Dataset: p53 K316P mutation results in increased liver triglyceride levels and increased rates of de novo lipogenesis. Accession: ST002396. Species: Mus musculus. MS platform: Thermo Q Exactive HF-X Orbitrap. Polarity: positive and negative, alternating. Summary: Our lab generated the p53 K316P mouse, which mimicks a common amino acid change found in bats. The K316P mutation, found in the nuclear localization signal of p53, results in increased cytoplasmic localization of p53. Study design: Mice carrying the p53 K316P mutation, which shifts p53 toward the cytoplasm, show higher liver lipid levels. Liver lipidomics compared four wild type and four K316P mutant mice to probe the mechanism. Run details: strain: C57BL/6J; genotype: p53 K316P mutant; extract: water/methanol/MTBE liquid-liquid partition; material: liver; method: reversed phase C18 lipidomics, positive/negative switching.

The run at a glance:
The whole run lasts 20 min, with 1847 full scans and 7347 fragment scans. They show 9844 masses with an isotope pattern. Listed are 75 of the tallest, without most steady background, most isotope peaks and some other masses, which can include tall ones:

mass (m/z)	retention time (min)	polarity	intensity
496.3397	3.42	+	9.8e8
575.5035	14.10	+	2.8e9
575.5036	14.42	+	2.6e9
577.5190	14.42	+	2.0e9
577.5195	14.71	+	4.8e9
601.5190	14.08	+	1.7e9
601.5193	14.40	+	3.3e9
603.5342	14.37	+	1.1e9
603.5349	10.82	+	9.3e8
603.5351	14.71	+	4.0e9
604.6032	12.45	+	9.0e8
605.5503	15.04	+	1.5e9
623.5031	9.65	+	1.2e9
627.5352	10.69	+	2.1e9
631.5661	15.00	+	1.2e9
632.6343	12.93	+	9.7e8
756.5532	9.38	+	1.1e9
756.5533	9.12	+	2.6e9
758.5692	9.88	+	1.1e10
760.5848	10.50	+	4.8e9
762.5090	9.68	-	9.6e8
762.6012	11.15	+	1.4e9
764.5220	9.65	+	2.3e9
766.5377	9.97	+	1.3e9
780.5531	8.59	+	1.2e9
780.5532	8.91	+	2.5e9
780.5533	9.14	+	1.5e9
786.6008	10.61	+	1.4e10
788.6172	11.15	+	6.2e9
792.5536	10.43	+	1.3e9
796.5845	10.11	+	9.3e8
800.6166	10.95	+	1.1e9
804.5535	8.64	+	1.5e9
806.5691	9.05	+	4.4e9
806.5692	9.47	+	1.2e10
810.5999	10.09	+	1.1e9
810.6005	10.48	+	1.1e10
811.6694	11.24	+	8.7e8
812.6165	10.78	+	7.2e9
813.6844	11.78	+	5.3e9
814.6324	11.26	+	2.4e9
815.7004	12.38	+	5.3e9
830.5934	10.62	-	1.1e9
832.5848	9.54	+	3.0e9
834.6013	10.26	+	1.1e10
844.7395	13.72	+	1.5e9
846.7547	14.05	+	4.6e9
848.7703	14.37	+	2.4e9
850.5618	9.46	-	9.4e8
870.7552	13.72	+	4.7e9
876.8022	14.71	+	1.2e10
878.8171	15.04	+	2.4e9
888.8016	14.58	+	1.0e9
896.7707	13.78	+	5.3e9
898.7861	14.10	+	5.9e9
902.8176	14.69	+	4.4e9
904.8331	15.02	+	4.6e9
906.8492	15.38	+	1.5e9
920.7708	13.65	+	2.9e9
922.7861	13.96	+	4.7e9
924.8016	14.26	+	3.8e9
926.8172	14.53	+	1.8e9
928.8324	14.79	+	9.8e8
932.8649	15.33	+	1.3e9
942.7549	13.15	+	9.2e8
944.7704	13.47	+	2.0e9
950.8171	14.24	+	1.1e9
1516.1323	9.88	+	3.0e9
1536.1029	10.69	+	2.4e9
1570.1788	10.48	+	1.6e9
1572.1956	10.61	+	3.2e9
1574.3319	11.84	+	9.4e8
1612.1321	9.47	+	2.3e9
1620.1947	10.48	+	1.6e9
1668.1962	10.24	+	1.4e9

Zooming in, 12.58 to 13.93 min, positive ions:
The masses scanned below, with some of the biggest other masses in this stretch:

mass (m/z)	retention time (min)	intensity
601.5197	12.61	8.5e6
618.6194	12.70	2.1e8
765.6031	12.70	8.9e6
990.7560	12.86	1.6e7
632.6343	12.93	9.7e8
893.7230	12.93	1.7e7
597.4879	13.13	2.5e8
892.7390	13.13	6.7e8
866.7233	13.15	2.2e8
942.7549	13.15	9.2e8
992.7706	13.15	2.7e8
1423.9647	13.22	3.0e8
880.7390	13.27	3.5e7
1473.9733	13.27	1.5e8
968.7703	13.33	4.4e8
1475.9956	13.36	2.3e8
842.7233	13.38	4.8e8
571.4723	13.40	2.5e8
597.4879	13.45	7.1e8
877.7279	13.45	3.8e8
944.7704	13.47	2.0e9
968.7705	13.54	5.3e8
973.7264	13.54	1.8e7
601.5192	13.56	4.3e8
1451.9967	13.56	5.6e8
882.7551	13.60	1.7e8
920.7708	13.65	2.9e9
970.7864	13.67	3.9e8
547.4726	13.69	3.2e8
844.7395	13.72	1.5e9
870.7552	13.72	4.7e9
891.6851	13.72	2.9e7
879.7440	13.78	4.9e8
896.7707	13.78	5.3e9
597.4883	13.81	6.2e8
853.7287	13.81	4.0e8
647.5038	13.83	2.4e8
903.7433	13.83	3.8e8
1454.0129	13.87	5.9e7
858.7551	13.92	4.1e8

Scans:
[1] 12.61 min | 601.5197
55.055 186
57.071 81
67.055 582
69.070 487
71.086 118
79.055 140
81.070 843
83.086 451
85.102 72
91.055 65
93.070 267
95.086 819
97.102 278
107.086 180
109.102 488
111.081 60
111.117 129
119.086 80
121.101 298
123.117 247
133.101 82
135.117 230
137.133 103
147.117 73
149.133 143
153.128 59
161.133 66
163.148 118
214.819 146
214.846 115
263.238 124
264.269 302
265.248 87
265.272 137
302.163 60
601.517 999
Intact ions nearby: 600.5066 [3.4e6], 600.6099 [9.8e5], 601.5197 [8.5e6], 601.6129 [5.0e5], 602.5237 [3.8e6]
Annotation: Formula candidates: C39H69O4+, score 0.89. If right, neutral C39H68O4, [M+H]+. Assuming C39H69O4+: fragments: 263.238 C18H31O+, 163.148 C12H19+, 161.133 C12H17+, 153.128 C10H17O+, 149.133 C11H17+, 147.117 C11H15+, 137.133 C10H17+, 135.117 C10H15+, 133.101 C10H13+, 123.117 C9H15+, 121.101 C9H13+, 119.086 C9H11+, 111.117 C8H15+, 111.081 C7H11O+, 109.102 C8H13+, 107.086 C8H11+, 97.102 C7H13+, 95.086 C7H11+, 93.070 C7H9+, 91.055 C7H7+, 85.102 C6H13+, 83.086 C6H11+, 81.070 C6H9+, 79.055 C6H7+, 71.086 C5H11+, 69.070 C5H9+, 67.055 C5H7+, 57.071 C4H9+, 55.055 C4H7+.

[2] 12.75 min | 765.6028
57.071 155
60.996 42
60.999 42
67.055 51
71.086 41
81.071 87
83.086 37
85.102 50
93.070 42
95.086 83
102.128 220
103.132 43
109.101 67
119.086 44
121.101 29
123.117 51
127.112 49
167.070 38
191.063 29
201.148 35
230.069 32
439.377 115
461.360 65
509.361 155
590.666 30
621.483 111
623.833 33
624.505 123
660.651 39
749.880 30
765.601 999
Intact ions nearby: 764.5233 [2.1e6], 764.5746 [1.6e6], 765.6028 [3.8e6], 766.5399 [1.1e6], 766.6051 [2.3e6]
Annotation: The ion is C47H82NaO6+. Estimated probability 0.97. Class: Glycerolipids. This ion alone may not settle the call.
Annotated peaks: 765.601 C47H82NaO6+ precursor; 509.361 C31H50NaO4+; 461.360 C27H50NaO4+; 439.377 C25H52NaO4+; 167.070 C9H11O3+; 127.112 C8H15O+; 123.117 C9H15+; 121.101 C9H13+; 119.086 C9H11+; 109.101 C8H13+; 95.086 C7H11+; 93.070 C7H9+; 85.102 C6H13+; 83.086 C6H11+; 81.071 C6H9+; 71.086 C5H11+; 67.055 C5H7+; 57.071 C4H9+

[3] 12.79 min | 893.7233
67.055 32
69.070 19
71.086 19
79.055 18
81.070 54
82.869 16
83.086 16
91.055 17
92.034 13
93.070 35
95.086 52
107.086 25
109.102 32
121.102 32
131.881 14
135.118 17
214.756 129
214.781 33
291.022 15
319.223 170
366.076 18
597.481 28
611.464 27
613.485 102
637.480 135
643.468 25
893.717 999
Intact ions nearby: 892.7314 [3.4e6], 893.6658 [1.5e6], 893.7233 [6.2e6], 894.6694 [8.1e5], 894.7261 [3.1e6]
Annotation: Low-mass fragments fit 121.102 C9H13+, 109.102 C8H13+, 107.086 C8H11+, 95.086 C7H11+, 93.070 C7H9+, 83.086 C6H11+, 81.070 C6H9+, 79.055 C6H7+, 71.086 C5H11+, 69.070 C5H9+, 67.055 C5H7+.

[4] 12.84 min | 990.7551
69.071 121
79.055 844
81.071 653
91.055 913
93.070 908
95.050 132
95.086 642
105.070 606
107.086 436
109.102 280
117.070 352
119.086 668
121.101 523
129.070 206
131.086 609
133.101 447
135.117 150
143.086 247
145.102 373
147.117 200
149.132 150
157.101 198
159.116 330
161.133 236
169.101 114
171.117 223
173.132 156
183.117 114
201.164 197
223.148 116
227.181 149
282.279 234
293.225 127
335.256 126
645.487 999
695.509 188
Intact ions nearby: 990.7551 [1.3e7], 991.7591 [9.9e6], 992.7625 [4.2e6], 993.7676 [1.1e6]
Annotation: The ion is C65H100NO6+. Estimated probability 0.99. Class: Glycerolipids.
Annotated peaks: 695.509 C47H67O4+; 282.279 C18H36NO+; 227.181 C17H23+; 223.148 C17H19+; 201.164 C15H21+; 183.117 C14H15+; 173.132 C13H17+; 171.117 C13H15+; 169.101 C13H13+; 161.133 C12H17+; 157.101 C12H13+; 149.132 C11H17+; 147.117 C11H15+; 145.102 C11H13+; 143.086 C11H11+; 135.117 C10H15+; 133.101 C10H13+; 131.086 C10H11+; 129.070 C10H9+; 121.101 C9H13+; 119.086 C9H11+; 117.070 C9H9+; 109.102 C8H13+; 107.086 C8H11+; 105.070 C8H9+; 95.086 C7H11+; 95.050 C6H7O+; 93.070 C7H9+; 91.055 C7H7+; 81.071 C6H9+; 79.055 C6H7+; 69.071 C5H9+

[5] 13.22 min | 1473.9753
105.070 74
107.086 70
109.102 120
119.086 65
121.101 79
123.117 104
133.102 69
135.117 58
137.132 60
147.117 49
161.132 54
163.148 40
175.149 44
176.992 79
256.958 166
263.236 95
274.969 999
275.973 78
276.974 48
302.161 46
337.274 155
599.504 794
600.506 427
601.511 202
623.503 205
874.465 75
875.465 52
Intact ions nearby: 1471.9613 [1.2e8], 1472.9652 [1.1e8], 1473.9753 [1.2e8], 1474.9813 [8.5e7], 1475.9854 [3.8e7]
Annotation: The ion is C81H144NaO17P2+. A better scan would help confirm this. Some main peaks are unassigned, so the spectrum may be mixed.

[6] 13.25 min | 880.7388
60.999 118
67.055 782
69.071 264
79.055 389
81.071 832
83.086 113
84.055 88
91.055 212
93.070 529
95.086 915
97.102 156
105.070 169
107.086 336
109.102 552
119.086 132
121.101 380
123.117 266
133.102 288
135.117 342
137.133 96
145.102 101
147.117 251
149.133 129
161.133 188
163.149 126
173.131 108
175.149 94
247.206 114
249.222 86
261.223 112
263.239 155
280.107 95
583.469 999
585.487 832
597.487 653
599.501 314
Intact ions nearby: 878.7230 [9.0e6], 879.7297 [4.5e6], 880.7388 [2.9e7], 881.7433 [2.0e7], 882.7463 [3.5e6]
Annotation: The ion is C56H98NO6+. Estimated probability 1.00. Class: Glycerolipids.
Annotated peaks: 263.239 C18H31O+; 261.223 C18H29O+; 249.222 C17H29O+; 247.206 C17H27O+; 175.149 C13H19+; 163.149 C12H19+; 161.133 C12H17+; 149.133 C11H17+; 147.117 C11H15+; 145.102 C11H13+; 137.133 C10H17+; 135.117 C10H15+; 133.102 C10H13+; 123.117 C9H15+; 121.101 C9H13+; 119.086 C9H11+; 109.102 C8H13+; 107.086 C8H11+; 105.070 C8H9+; 97.102 C7H13+; 95.086 C7H11+; 93.070 C7H9+; 91.055 C7H7+; 83.086 C6H11+; 81.071 C6H9+; 79.055 C6H7+; 69.071 C5H9+; 67.055 C5H7+

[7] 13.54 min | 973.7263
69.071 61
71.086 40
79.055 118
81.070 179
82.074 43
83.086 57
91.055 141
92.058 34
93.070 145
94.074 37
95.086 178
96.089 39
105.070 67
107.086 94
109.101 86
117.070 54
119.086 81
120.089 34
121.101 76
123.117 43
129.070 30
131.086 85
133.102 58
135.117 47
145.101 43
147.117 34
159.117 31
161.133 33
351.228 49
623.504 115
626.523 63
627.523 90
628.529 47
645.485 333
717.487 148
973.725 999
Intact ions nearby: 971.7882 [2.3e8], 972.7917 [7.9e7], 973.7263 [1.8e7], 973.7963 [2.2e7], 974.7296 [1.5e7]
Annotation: Ion formula probably C63H98NaO6+. The spectrum may be mixed.
Annotated peaks: 973.725 C63H98NaO6+ precursor; 717.487 C47H66NaO4+; 645.485 C41H66NaO4+; 161.133 C12H17+; 159.117 C12H15+; 147.117 C11H15+; 145.101 C11H13+; 135.117 C10H15+; 133.102 C10H13+; 131.086 C10H11+; 129.070 C10H9+; 123.117 C9H15+; 121.101 C9H13+; 119.086 C9H11+; 117.070 C9H9+; 109.101 C8H13+; 107.086 C8H11+; 105.070 C8H9+; 95.086 C7H11+; 93.070 C7H9+; 91.055 C7H7+; 83.086 C6H11+; 81.070 C6H9+; 79.055 C6H7+; 71.086 C5H11+; 69.071 C5H9+

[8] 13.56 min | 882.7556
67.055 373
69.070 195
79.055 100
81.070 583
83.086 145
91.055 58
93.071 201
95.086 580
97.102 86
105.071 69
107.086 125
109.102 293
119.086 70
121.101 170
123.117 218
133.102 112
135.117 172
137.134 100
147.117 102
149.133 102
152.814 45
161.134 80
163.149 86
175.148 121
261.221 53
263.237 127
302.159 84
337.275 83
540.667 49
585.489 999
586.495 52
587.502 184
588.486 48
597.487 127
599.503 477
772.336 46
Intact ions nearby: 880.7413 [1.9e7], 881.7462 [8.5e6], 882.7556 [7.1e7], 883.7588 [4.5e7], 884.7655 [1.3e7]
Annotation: Lipid: TG 53:6 (C56H96O6, [M+NH4]+). Only the total of carbons and double bonds is known.
Annotated peaks: 585.489 C38H65O4+; 337.275 C21H37O3+; 175.148 C13H19+; 163.149 C12H19+; 161.134 C12H17+; 149.133 C11H17+; 147.117 C11H15+; 137.134 C10H17+; 135.117 C10H15+; 133.102 C10H13+; 123.117 C9H15+; 121.101 C9H13+; 119.086 C9H11+; 109.102 C8H13+; 107.086 C8H11+; 105.071 C8H9+; 97.102 C7H13+; 95.086 C7H11+; 93.071 C7H9+; 91.055 C7H7+; 83.086 C6H11+; 81.070 C6H9+; 79.055 C6H7+; 69.070 C5H9+; 67.055 C5H7+

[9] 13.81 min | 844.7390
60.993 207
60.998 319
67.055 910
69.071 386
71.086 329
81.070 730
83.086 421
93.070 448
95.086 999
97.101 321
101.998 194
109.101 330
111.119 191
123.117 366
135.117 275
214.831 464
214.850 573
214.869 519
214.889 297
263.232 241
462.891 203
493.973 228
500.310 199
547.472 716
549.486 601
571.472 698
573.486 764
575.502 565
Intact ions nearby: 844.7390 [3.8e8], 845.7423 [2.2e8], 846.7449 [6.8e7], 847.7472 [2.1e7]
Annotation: triacylglycerol; TG 50:4; C53H94O6; [M+NH4]+.
Annotated peaks: 571.472 C37H63O4+; 135.117 C10H15+; 123.117 C9H15+; 109.101 C8H13+; 97.101 C7H13+; 95.086 C7H11+; 93.070 C7H9+; 83.086 C6H11+; 81.070 C6H9+; 71.086 C5H11+; 69.071 C5H9+; 67.055 C5H7+; 60.993 CHO3+

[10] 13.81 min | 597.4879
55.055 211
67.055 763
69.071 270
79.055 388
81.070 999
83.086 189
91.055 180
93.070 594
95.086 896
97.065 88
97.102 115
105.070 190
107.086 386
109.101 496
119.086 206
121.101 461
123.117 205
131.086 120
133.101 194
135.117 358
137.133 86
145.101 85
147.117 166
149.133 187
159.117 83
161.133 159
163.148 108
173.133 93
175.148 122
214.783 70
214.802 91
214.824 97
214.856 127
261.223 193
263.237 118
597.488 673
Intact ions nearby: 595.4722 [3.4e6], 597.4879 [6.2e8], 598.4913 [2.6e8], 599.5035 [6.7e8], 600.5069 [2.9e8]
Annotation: Ion formula probably C39H65O4+.
Annotated peaks: 597.488 C39H65O4+ precursor; 263.237 C18H31O+; 261.223 C18H29O+; 175.148 C13H19+; 173.133 C13H17+; 163.148 C12H19+; 161.133 C12H17+; 159.117 C12H15+; 149.133 C11H17+; 147.117 C11H15+; 145.101 C11H13+; 137.133 C10H17+; 135.117 C10H15+; 133.101 C10H13+; 131.086 C10H11+; 123.117 C9H15+; 121.101 C9H13+; 119.086 C9H11+; 109.101 C8H13+; 107.086 C8H11+; 105.070 C8H9+; 97.102 C7H13+; 97.065 C6H9O+; 95.086 C7H11+; 93.070 C7H9+; 91.055 C7H7+; 83.086 C6H11+; 81.070 C6H9+; 79.055 C6H7+; 69.071 C5H9+; 67.055 C5H7+; 55.055 C4H7+

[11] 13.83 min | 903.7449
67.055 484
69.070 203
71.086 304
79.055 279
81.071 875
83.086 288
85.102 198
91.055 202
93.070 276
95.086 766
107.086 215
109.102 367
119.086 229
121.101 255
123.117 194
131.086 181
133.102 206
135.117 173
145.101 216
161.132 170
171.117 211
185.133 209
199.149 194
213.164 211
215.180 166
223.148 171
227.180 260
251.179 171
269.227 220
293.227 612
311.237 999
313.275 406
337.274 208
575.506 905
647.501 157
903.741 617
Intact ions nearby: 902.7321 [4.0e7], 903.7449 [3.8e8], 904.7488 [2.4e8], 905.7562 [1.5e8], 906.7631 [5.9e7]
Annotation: Low-mass fragments fit 161.132 C12H17+, 145.101 C11H13+, 135.117 C10H15+, 133.102 C10H13+, 131.086 C10H11+, 123.117 C9H15+, 121.101 C9H13+, 119.086 C9H11+, 109.102 C8H13+, 107.086 C8H11+, 95.086 C7H11+, 93.070 C7H9+, 91.055 C7H7+, 85.102 C6H13+, 83.086 C6H11+, 81.071 C6H9+, 79.055 C6H7+, 71.086 C5H11+, 69.070 C5H9+, 67.055 C5H7+.

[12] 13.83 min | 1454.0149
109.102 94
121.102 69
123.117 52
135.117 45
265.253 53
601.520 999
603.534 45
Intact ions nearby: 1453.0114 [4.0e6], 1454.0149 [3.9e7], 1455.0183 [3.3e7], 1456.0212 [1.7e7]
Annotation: The ion is C81H147O17P2+. Some main peaks are unassigned, so the spectrum may be mixed.

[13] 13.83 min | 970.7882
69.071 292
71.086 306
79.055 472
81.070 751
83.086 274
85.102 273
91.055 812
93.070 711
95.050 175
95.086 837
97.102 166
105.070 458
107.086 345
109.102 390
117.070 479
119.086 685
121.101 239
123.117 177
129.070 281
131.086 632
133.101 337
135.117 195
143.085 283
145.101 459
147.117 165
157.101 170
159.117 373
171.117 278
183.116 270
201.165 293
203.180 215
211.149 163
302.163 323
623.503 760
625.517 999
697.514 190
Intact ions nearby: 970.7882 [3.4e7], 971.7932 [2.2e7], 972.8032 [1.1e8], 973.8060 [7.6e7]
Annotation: The ion is C63H104NO6+. Estimated probability 1.00. Class: Glycerolipids.
Annotated peaks: 623.503 C41H67O4+; 211.149 C16H19+; 203.180 C15H23+; 201.165 C15H21+; 171.117 C13H15+; 159.117 C12H15+; 157.101 C12H13+; 147.117 C11H15+; 145.101 C11H13+; 143.085 C11H11+; 135.117 C10H15+; 133.101 C10H13+; 131.086 C10H11+; 129.070 C10H9+; 123.117 C9H15+; 121.101 C9H13+; 119.086 C9H11+; 117.070 C9H9+; 109.102 C8H13+; 107.086 C8H11+; 105.070 C8H9+; 97.102 C7H13+; 95.086 C7H11+; 95.050 C6H7O+; 93.070 C7H9+; 91.055 C7H7+; 85.102 C6H13+; 83.086 C6H11+; 81.070 C6H9+; 79.055 C6H7+; 71.086 C5H11+; 69.071 C5H9+

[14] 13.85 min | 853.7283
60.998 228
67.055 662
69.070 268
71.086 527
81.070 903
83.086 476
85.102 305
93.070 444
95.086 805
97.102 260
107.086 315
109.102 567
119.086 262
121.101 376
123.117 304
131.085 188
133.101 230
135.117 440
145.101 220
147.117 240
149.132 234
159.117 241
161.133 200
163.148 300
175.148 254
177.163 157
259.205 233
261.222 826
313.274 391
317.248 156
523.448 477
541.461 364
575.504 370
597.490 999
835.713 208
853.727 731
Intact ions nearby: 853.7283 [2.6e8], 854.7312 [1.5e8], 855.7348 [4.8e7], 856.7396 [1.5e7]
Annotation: Ion formula probably C53H98NaO6+. Estimated probability 0.88.
Annotated peaks: 853.727 C53H98NaO6+ precursor; 597.490 C37H66NaO4+; 541.461 C34H62NaO3+; 317.248 C21H33O2+; 313.274 C19H37O3+; 261.222 C18H29O+; 177.163 C13H21+; 175.148 C13H19+; 163.148 C12H19+; 161.133 C12H17+; 159.117 C12H15+; 149.132 C11H17+; 147.117 C11H15+; 145.101 C11H13+; 135.117 C10H15+; 133.101 C10H13+; 131.085 C10H11+; 123.117 C9H15+; 121.101 C9H13+; 119.086 C9H11+; 109.102 C8H13+; 107.086 C8H11+; 97.102 C7H13+; 95.086 C7H11+; 93.070 C7H9+; 85.102 C6H13+; 83.086 C6H11+; 81.070 C6H9+; 71.086 C5H11+; 69.070 C5H9+; 67.055 C5H7+

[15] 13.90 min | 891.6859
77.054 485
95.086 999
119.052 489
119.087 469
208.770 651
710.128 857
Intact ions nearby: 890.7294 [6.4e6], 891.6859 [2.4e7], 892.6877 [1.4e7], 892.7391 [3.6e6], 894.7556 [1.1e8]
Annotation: The ion is C55H96KO6+. This ion alone may not settle the call.

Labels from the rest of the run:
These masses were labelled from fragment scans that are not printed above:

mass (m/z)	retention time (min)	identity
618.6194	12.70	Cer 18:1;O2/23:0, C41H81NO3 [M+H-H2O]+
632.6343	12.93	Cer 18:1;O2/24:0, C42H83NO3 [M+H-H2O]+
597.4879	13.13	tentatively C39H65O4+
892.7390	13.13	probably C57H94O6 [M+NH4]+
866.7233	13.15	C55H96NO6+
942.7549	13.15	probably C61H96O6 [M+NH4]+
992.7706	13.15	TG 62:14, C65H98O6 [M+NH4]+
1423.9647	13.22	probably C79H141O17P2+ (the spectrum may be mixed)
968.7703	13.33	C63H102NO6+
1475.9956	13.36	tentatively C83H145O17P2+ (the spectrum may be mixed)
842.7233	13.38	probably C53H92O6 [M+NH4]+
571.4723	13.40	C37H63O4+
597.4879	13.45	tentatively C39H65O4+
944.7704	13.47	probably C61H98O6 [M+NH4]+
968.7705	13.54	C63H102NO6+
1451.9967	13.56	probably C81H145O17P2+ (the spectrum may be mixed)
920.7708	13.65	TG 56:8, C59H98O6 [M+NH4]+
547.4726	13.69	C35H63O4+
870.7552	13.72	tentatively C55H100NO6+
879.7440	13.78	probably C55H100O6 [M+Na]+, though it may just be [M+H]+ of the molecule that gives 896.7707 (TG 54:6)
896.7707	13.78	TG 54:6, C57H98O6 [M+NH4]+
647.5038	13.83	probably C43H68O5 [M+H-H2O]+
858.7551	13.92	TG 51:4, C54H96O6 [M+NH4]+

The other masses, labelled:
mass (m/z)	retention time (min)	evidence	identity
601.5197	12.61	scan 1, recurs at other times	unassigned (perhaps background, or a peak's tail)
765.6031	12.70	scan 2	probably C47H82NaO6+
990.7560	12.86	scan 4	C65H100NO6+
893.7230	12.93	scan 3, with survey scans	probably an isotope peak of 890.7242
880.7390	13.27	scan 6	C56H98NO6+
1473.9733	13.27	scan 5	probably C81H144NaO17P2+ (the spectrum may be mixed)
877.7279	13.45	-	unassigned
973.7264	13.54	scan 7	tentatively C63H98NaO6+ (the spectrum may be mixed)
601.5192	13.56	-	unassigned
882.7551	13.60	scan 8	TG 53:6, C56H96O6 [M+NH4]+
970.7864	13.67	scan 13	C63H104NO6+
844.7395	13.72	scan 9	TG 50:4, C53H94O6 [M+NH4]+
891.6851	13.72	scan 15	probably C55H96KO6+
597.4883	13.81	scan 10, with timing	C39H65O4+, probably an in-source fragment of the molecule that gives 853.7287 (tentatively C53H98NaO6+)
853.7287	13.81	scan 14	tentatively C53H98NaO6+
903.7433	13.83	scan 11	unassigned
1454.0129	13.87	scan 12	probably C81H147O17P2+ (the spectrum may be mixed)